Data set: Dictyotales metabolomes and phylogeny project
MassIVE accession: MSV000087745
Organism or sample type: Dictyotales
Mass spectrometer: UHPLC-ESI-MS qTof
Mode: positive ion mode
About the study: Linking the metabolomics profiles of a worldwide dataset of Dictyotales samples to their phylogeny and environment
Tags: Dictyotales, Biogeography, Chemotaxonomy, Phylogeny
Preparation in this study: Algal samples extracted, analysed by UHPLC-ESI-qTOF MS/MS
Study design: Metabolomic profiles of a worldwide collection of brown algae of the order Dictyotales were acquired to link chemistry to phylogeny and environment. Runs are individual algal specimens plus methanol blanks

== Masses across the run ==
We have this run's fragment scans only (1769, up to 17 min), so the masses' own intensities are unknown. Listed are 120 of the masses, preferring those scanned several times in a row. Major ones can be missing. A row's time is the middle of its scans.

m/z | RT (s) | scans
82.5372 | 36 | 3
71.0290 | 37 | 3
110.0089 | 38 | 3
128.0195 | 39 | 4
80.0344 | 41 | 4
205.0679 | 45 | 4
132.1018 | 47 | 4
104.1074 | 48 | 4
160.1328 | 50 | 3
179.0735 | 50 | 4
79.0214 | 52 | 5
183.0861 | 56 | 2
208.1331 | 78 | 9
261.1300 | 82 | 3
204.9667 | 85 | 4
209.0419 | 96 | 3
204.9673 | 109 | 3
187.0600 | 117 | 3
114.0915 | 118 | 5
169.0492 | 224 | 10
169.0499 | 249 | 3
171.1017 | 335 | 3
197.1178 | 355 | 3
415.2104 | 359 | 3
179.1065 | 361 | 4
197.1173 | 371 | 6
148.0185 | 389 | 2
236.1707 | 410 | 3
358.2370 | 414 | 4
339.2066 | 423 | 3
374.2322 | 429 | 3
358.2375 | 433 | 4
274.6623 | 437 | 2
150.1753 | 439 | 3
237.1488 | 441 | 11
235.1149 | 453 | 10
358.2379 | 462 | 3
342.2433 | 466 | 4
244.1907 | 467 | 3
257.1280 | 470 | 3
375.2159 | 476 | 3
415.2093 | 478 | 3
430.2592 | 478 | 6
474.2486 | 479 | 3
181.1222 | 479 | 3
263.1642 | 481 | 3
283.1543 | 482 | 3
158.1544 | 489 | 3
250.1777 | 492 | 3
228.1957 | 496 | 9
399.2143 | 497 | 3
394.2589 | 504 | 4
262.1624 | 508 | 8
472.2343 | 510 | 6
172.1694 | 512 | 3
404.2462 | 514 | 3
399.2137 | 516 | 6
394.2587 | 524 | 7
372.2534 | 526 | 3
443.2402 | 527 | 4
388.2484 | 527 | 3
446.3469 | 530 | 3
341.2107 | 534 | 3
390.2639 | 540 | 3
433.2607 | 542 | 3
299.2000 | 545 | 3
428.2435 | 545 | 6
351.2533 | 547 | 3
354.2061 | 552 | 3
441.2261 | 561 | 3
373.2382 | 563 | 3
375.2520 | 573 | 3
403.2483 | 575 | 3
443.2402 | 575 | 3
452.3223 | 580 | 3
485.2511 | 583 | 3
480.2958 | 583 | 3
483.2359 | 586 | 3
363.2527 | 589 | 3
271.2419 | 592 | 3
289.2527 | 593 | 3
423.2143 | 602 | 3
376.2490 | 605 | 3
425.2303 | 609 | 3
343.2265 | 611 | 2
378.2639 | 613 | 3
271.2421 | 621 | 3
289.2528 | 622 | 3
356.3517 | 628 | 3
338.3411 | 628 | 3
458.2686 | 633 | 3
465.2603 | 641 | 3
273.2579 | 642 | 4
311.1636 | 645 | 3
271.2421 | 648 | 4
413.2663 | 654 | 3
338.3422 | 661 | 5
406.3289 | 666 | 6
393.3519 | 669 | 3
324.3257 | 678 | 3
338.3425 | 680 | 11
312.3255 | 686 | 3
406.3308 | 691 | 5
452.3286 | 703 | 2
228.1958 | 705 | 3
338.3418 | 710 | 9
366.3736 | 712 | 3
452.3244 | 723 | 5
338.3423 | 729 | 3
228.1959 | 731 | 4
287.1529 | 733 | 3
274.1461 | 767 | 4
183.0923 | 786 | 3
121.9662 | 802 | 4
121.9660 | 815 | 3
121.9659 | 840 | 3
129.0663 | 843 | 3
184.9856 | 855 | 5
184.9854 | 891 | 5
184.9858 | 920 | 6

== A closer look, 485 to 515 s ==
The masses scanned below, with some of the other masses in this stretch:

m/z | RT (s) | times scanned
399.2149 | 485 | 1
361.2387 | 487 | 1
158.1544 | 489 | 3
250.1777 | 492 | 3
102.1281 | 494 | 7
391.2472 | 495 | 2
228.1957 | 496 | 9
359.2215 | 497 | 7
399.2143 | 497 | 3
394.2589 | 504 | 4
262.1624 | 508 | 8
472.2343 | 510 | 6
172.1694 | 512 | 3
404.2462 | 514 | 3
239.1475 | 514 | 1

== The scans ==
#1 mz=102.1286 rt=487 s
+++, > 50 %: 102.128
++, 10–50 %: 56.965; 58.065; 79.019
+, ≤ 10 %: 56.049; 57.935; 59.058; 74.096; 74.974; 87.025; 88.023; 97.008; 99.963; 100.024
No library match. No formula scored well. Small ions: 74.096 C4H12N+, 58.065 C3H8N+.

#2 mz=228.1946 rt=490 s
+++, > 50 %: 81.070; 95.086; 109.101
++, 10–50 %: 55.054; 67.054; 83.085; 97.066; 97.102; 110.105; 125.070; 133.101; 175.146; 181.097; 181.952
The ion is C13H26NO2+. Confidence 0.95.
Fragment ions: 55.054 = C4H7+; 67.054 = C5H7+; 81.070 = C6H9+; 83.085 = C6H11+; 95.086 = C7H11+; 97.066 = C6H9O+; 97.102 = C7H13+; 109.101 = C8H13+; 133.101 = C10H13+

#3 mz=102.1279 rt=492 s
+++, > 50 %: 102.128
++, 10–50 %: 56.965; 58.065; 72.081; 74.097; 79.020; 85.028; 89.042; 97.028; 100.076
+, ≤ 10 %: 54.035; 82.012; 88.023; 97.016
Tentatively Triethylamine, CCN(CC)CC (C6H15N, [M+H]+).

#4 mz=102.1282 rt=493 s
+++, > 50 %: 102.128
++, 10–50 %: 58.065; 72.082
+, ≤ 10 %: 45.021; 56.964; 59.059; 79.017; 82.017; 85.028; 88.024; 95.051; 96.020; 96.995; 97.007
Tentatively Triethylamine, CCN(CC)CC (C6H15N, [M+H]+). This scan alone may not settle the call. Confidence 0.61.
Fragment ions: 58.065 = C3H8N+ (loss of C3H8); 72.082 = C4H10N+ (loss of C2H6); 102.128 = C6H16N+ precursor
Ranked candidates for C6H15N [M+H]+: Triethylamine, CCN(CC)CC: 61%; other: 39%

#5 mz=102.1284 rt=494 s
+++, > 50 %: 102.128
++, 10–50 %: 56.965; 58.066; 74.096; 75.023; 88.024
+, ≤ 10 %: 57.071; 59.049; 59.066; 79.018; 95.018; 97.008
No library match. No formula scored well. Losses from the precursor: C2H7N to 57.071. Small ions: 74.096 C4H12N+, 58.066 C3H8N+.

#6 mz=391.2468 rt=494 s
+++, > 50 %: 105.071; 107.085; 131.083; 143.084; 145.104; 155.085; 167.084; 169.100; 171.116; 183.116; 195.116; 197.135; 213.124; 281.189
Ion C23H35O5+, likely [M+H]+ of C23H34O5; structure open.

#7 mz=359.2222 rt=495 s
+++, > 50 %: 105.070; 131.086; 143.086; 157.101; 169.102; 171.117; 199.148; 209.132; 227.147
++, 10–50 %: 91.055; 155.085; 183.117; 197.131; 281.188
The ion is C22H31O4+. Confidence 1.00.
Fragment ions: 91.055 = C7H7+; 105.070 = C8H9+; 131.086 = C10H11+; 143.086 = C11H11+; 155.085 = C12H11+; 157.101 = C12H13+; 169.102 = C13H13+; 171.117 = C13H15+; 183.117 = C14H15+; 197.131 = C15H17+; 199.148 = C15H19+; 209.132 = C16H17+

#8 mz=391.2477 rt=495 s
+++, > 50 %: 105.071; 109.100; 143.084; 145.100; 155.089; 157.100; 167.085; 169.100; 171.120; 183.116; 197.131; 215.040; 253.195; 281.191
The ion is C23H35O5+.

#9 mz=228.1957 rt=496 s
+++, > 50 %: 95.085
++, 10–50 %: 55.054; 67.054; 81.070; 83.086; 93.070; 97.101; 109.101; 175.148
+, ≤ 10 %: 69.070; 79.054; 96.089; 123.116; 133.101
The ion is C13H26NO2+. Confidence 1.00.
Fragment ions: 55.054 = C4H7+; 67.054 = C5H7+; 69.070 = C5H9+; 79.054 = C6H7+; 81.070 = C6H9+; 83.086 = C6H11+; 93.070 = C7H9+; 95.085 = C7H11+; 97.101 = C7H13+; 109.101 = C8H13+; 123.116 = C9H15+; 133.101 = C10H13+; 175.148 = C13H19+ (loss of 2 H2O + NH3)

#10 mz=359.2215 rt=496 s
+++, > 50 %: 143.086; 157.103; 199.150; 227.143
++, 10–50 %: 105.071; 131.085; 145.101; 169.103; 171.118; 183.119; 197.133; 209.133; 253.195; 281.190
The ion is C22H31O4+. Confidence 1.00.
Fragment ions: 105.071 = C8H9+; 131.085 = C10H11+; 143.086 = C11H11+; 145.101 = C11H13+; 197.133 = C15H17+; 209.133 = C16H17+; 227.143 = C16H19O+; 253.195 = C19H25+; 281.190 = C20H25O+ (loss of C2H6O3)

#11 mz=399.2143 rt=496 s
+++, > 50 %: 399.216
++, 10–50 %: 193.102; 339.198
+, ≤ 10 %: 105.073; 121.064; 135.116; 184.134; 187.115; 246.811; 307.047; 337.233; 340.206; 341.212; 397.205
The ion is C22H32NaO5+. This scan alone may not settle the call.

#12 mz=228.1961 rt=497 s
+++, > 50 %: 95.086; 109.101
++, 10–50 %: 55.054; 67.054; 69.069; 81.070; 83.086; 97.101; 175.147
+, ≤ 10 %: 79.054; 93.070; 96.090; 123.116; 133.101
The ion is C13H26NO2+. Confidence 0.98.
Fragment ions: 55.054 = C4H7+; 67.054 = C5H7+; 69.069 = C5H9+; 79.054 = C6H7+; 81.070 = C6H9+; 83.086 = C6H11+; 93.070 = C7H9+; 95.086 = C7H11+; 97.101 = C7H13+; 109.101 = C8H13+; 123.116 = C9H15+; 133.101 = C10H13+; 175.147 = C13H19+ (loss of 2 H2O + NH3)

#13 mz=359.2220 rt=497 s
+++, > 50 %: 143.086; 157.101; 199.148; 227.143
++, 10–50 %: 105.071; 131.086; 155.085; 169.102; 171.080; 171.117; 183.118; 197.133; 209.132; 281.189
The ion is C22H31O4+. Confidence 1.00.
Fragment ions: 105.071 = C8H9+; 131.086 = C10H11+; 143.086 = C11H11+; 155.085 = C12H11+; 157.101 = C12H13+; 169.102 = C13H13+; 171.080 = C12H11O+; 171.117 = C13H15+; 183.118 = C14H15+; 197.133 = C15H17+; 199.148 = C15H19+; 209.132 = C16H17+; 227.143 = C16H19O+; 281.189 = C20H25O+ (loss of C2H6O3)

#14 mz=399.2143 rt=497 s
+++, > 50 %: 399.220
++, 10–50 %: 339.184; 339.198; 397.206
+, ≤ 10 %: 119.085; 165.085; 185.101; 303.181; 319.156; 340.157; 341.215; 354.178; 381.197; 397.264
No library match. No formula scored well. Small ions: 119.085 C9H11+.

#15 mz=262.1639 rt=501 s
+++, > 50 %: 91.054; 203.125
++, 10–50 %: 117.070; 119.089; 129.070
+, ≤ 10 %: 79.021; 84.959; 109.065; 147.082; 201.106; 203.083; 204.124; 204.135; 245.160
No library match. No formula scored well. Small ions: 129.070 C10H9+, 117.070 C9H9+, 91.054 C7H7+. Possible markers: 91.054 (benzyl or tropylium).

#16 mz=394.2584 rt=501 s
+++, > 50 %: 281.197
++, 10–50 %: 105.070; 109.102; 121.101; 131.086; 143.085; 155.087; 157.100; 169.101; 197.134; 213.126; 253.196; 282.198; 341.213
The ion is C22H36NO5+.

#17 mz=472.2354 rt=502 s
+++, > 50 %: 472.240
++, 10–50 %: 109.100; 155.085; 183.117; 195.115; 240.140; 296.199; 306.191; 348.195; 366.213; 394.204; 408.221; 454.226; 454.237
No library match. No formula scored well. Losses from the precursor: H2O to 454.226, CH2O2 + H2O to 408.221. Small ions: 155.085 C12H11+, 109.100 C8H13+.

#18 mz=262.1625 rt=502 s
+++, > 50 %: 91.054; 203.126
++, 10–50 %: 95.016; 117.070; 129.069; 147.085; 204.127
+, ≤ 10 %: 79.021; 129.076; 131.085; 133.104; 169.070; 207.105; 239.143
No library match. No formula scored well. Small ions: 131.085 C10H11+, 129.069 C10H9+, 117.070 C9H9+, 91.054 C7H7+. Possible markers: 91.054 (benzyl or tropylium).

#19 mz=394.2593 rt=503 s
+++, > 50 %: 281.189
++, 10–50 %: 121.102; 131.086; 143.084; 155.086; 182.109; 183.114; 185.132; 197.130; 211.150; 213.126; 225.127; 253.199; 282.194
Tentative composition C22H36NO5+. Confidence 0.63.
Fragment ions: 121.102 = C9H13+; 131.086 = C10H11+; 155.086 = C12H11+; 182.109 = C14H14+•; 185.132 = C14H17+; 213.126 = C15H17O+; 281.189 = C20H25O+
Ranked candidates for C22H32O5 [M+NH4]+: C=C1C(=O)C23C(O)CC4C(C)(C)CCC(OC(C)=O)C4(C)C2CCC1C3O: 14%; Melissoidesin n, C=C1C(=O)C23CC1CC(O)C2C1(C)CCC(O)C(C)(C)C1C(OC(C)=O)C3: 3%; other: 83%

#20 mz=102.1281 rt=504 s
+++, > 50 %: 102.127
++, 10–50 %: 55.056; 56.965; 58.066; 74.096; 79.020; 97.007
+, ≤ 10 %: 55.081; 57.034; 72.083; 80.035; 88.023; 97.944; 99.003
The ion is C6H16N+. This scan alone may not settle the call.

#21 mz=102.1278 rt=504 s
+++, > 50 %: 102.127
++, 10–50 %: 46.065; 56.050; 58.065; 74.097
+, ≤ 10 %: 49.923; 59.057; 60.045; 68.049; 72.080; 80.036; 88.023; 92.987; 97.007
Tentatively Triethylamine, CCN(CC)CC (C6H15N, [M+H]+). Confidence 0.64.
Fragment ions: 46.065 = C2H8N+ (loss of C4H8); 58.065 = C3H8N+ (loss of C3H8); 72.080 = C4H10N+ (loss of C2H6); 74.097 = C4H12N+ (loss of C2H4); 102.127 = C6H16N+ precursor
Ranked candidates for C6H15N [M+H]+: Triethylamine, CCN(CC)CC: 64%; other: 36%

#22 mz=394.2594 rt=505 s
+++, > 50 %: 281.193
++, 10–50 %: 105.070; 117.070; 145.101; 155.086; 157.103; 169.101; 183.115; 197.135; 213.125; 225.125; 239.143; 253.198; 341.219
The ion is C22H36NO5+. This scan alone may not settle the call.

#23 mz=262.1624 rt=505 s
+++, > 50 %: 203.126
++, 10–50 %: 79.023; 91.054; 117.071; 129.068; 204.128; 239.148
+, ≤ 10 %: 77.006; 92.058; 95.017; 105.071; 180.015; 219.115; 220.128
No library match. No formula scored well. Small ions: 117.071 C9H9+, 105.071 C8H9+, 91.054 C7H7+. Possible markers: 91.054 (benzyl or tropylium).

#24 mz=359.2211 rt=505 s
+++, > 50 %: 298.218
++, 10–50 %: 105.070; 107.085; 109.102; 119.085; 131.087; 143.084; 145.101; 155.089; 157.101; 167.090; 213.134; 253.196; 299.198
The ion is C22H31O4+.

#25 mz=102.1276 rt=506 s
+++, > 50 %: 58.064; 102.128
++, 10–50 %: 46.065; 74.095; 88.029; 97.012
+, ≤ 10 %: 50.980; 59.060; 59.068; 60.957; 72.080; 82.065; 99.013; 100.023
Tentatively Triethylamine, CCN(CC)CC (C6H15N, [M+H]+). This scan alone may not settle the call. Confidence 0.63.
Fragment ions: 46.065 = C2H8N+ (loss of C4H8); 58.064 = C3H8N+ (loss of C3H8); 72.080 = C4H10N+ (loss of C2H6); 102.128 = C6H16N+ precursor
Ranked candidates for C6H15N [M+H]+: Triethylamine, CCN(CC)CC: 63%; other: 37%

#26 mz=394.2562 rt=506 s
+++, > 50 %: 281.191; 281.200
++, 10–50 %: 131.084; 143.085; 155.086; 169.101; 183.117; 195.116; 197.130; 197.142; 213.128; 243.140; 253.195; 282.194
Tentative composition C22H36NO5+. This scan alone may not settle the call. Confidence 0.89.
Fragment ions: 143.085 = C11H11+; 155.086 = C12H11+; 169.101 = C13H13+; 183.117 = C14H15+; 195.116 = C15H15+; 213.128 = C15H17O+; 253.195 = C19H25+; 281.191 = C20H25O+

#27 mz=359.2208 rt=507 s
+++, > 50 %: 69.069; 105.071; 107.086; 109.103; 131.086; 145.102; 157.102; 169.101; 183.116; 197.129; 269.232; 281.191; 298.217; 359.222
The ion is C22H31O4+.

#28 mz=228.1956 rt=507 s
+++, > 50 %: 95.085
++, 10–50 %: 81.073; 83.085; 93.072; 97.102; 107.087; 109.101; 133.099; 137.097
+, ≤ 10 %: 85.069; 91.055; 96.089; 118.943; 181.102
The ion is C13H26NO2+. This scan alone may not settle the call. Confidence 0.97.
Fragment ions: 83.085 = C6H11+; 91.055 = C7H7+; 95.085 = C7H11+; 97.102 = C7H13+; 109.101 = C8H13+

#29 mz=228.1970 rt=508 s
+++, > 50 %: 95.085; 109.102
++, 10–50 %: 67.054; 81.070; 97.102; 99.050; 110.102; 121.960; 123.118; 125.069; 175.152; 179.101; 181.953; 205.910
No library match. No formula scored well. Small ions: 123.118 C9H15+, 109.102 C8H13+, 97.102 C7H13+, 95.085 C7H11+, 81.070 C6H9+, 67.054 C5H7+.

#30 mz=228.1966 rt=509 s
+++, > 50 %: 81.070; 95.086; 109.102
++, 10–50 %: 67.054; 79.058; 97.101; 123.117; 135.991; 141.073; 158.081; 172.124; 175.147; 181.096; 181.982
The ion is C13H26NO2+. This scan alone may not settle the call. Much of the strong signal is not assigned to this ion.

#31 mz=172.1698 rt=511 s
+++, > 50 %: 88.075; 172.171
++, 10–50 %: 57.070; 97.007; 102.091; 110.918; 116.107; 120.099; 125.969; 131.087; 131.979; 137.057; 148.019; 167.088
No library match. No formula scored well. Losses from the precursor: C4H8 to 116.107. Small ions: 102.091 C5H12NO+, 88.075 C4H10NO+, 57.070 C4H9+.

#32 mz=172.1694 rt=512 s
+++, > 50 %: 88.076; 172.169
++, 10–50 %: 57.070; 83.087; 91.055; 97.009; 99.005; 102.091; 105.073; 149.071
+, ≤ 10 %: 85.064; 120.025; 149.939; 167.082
Ion C10H22NO+, likely [M+H]+ of C10H21NO; structure open.

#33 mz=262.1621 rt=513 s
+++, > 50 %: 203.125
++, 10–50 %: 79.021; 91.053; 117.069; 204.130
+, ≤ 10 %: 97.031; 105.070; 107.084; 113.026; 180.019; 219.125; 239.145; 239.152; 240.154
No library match. No formula scored well. Small ions: 117.069 C9H9+, 105.070 C8H9+, 91.053 C7H7+. Possible markers: 91.053 (benzyl or tropylium).

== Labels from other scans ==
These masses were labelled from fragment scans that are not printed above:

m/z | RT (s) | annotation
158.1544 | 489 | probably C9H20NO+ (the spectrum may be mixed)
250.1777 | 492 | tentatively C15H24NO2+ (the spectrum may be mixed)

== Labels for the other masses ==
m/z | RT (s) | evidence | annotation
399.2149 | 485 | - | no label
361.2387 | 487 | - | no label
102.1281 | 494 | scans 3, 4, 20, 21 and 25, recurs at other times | tentatively Triethylamine, C6H15N [M+H]+, usually a lab contaminant (perhaps background, or a peak's tail)
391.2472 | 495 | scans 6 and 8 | probably C23H34O5 [M+H]+
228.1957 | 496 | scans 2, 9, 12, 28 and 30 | C13H26NO2+
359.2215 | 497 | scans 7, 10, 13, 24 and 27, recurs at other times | C22H31O4+ (perhaps background, or a peak's tail)
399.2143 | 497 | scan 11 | probably C22H32NaO5+
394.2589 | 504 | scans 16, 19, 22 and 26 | probably C22H36NO5+
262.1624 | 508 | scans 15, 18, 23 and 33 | no label
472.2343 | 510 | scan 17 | no label
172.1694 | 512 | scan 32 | probably C10H21NO [M+H]+
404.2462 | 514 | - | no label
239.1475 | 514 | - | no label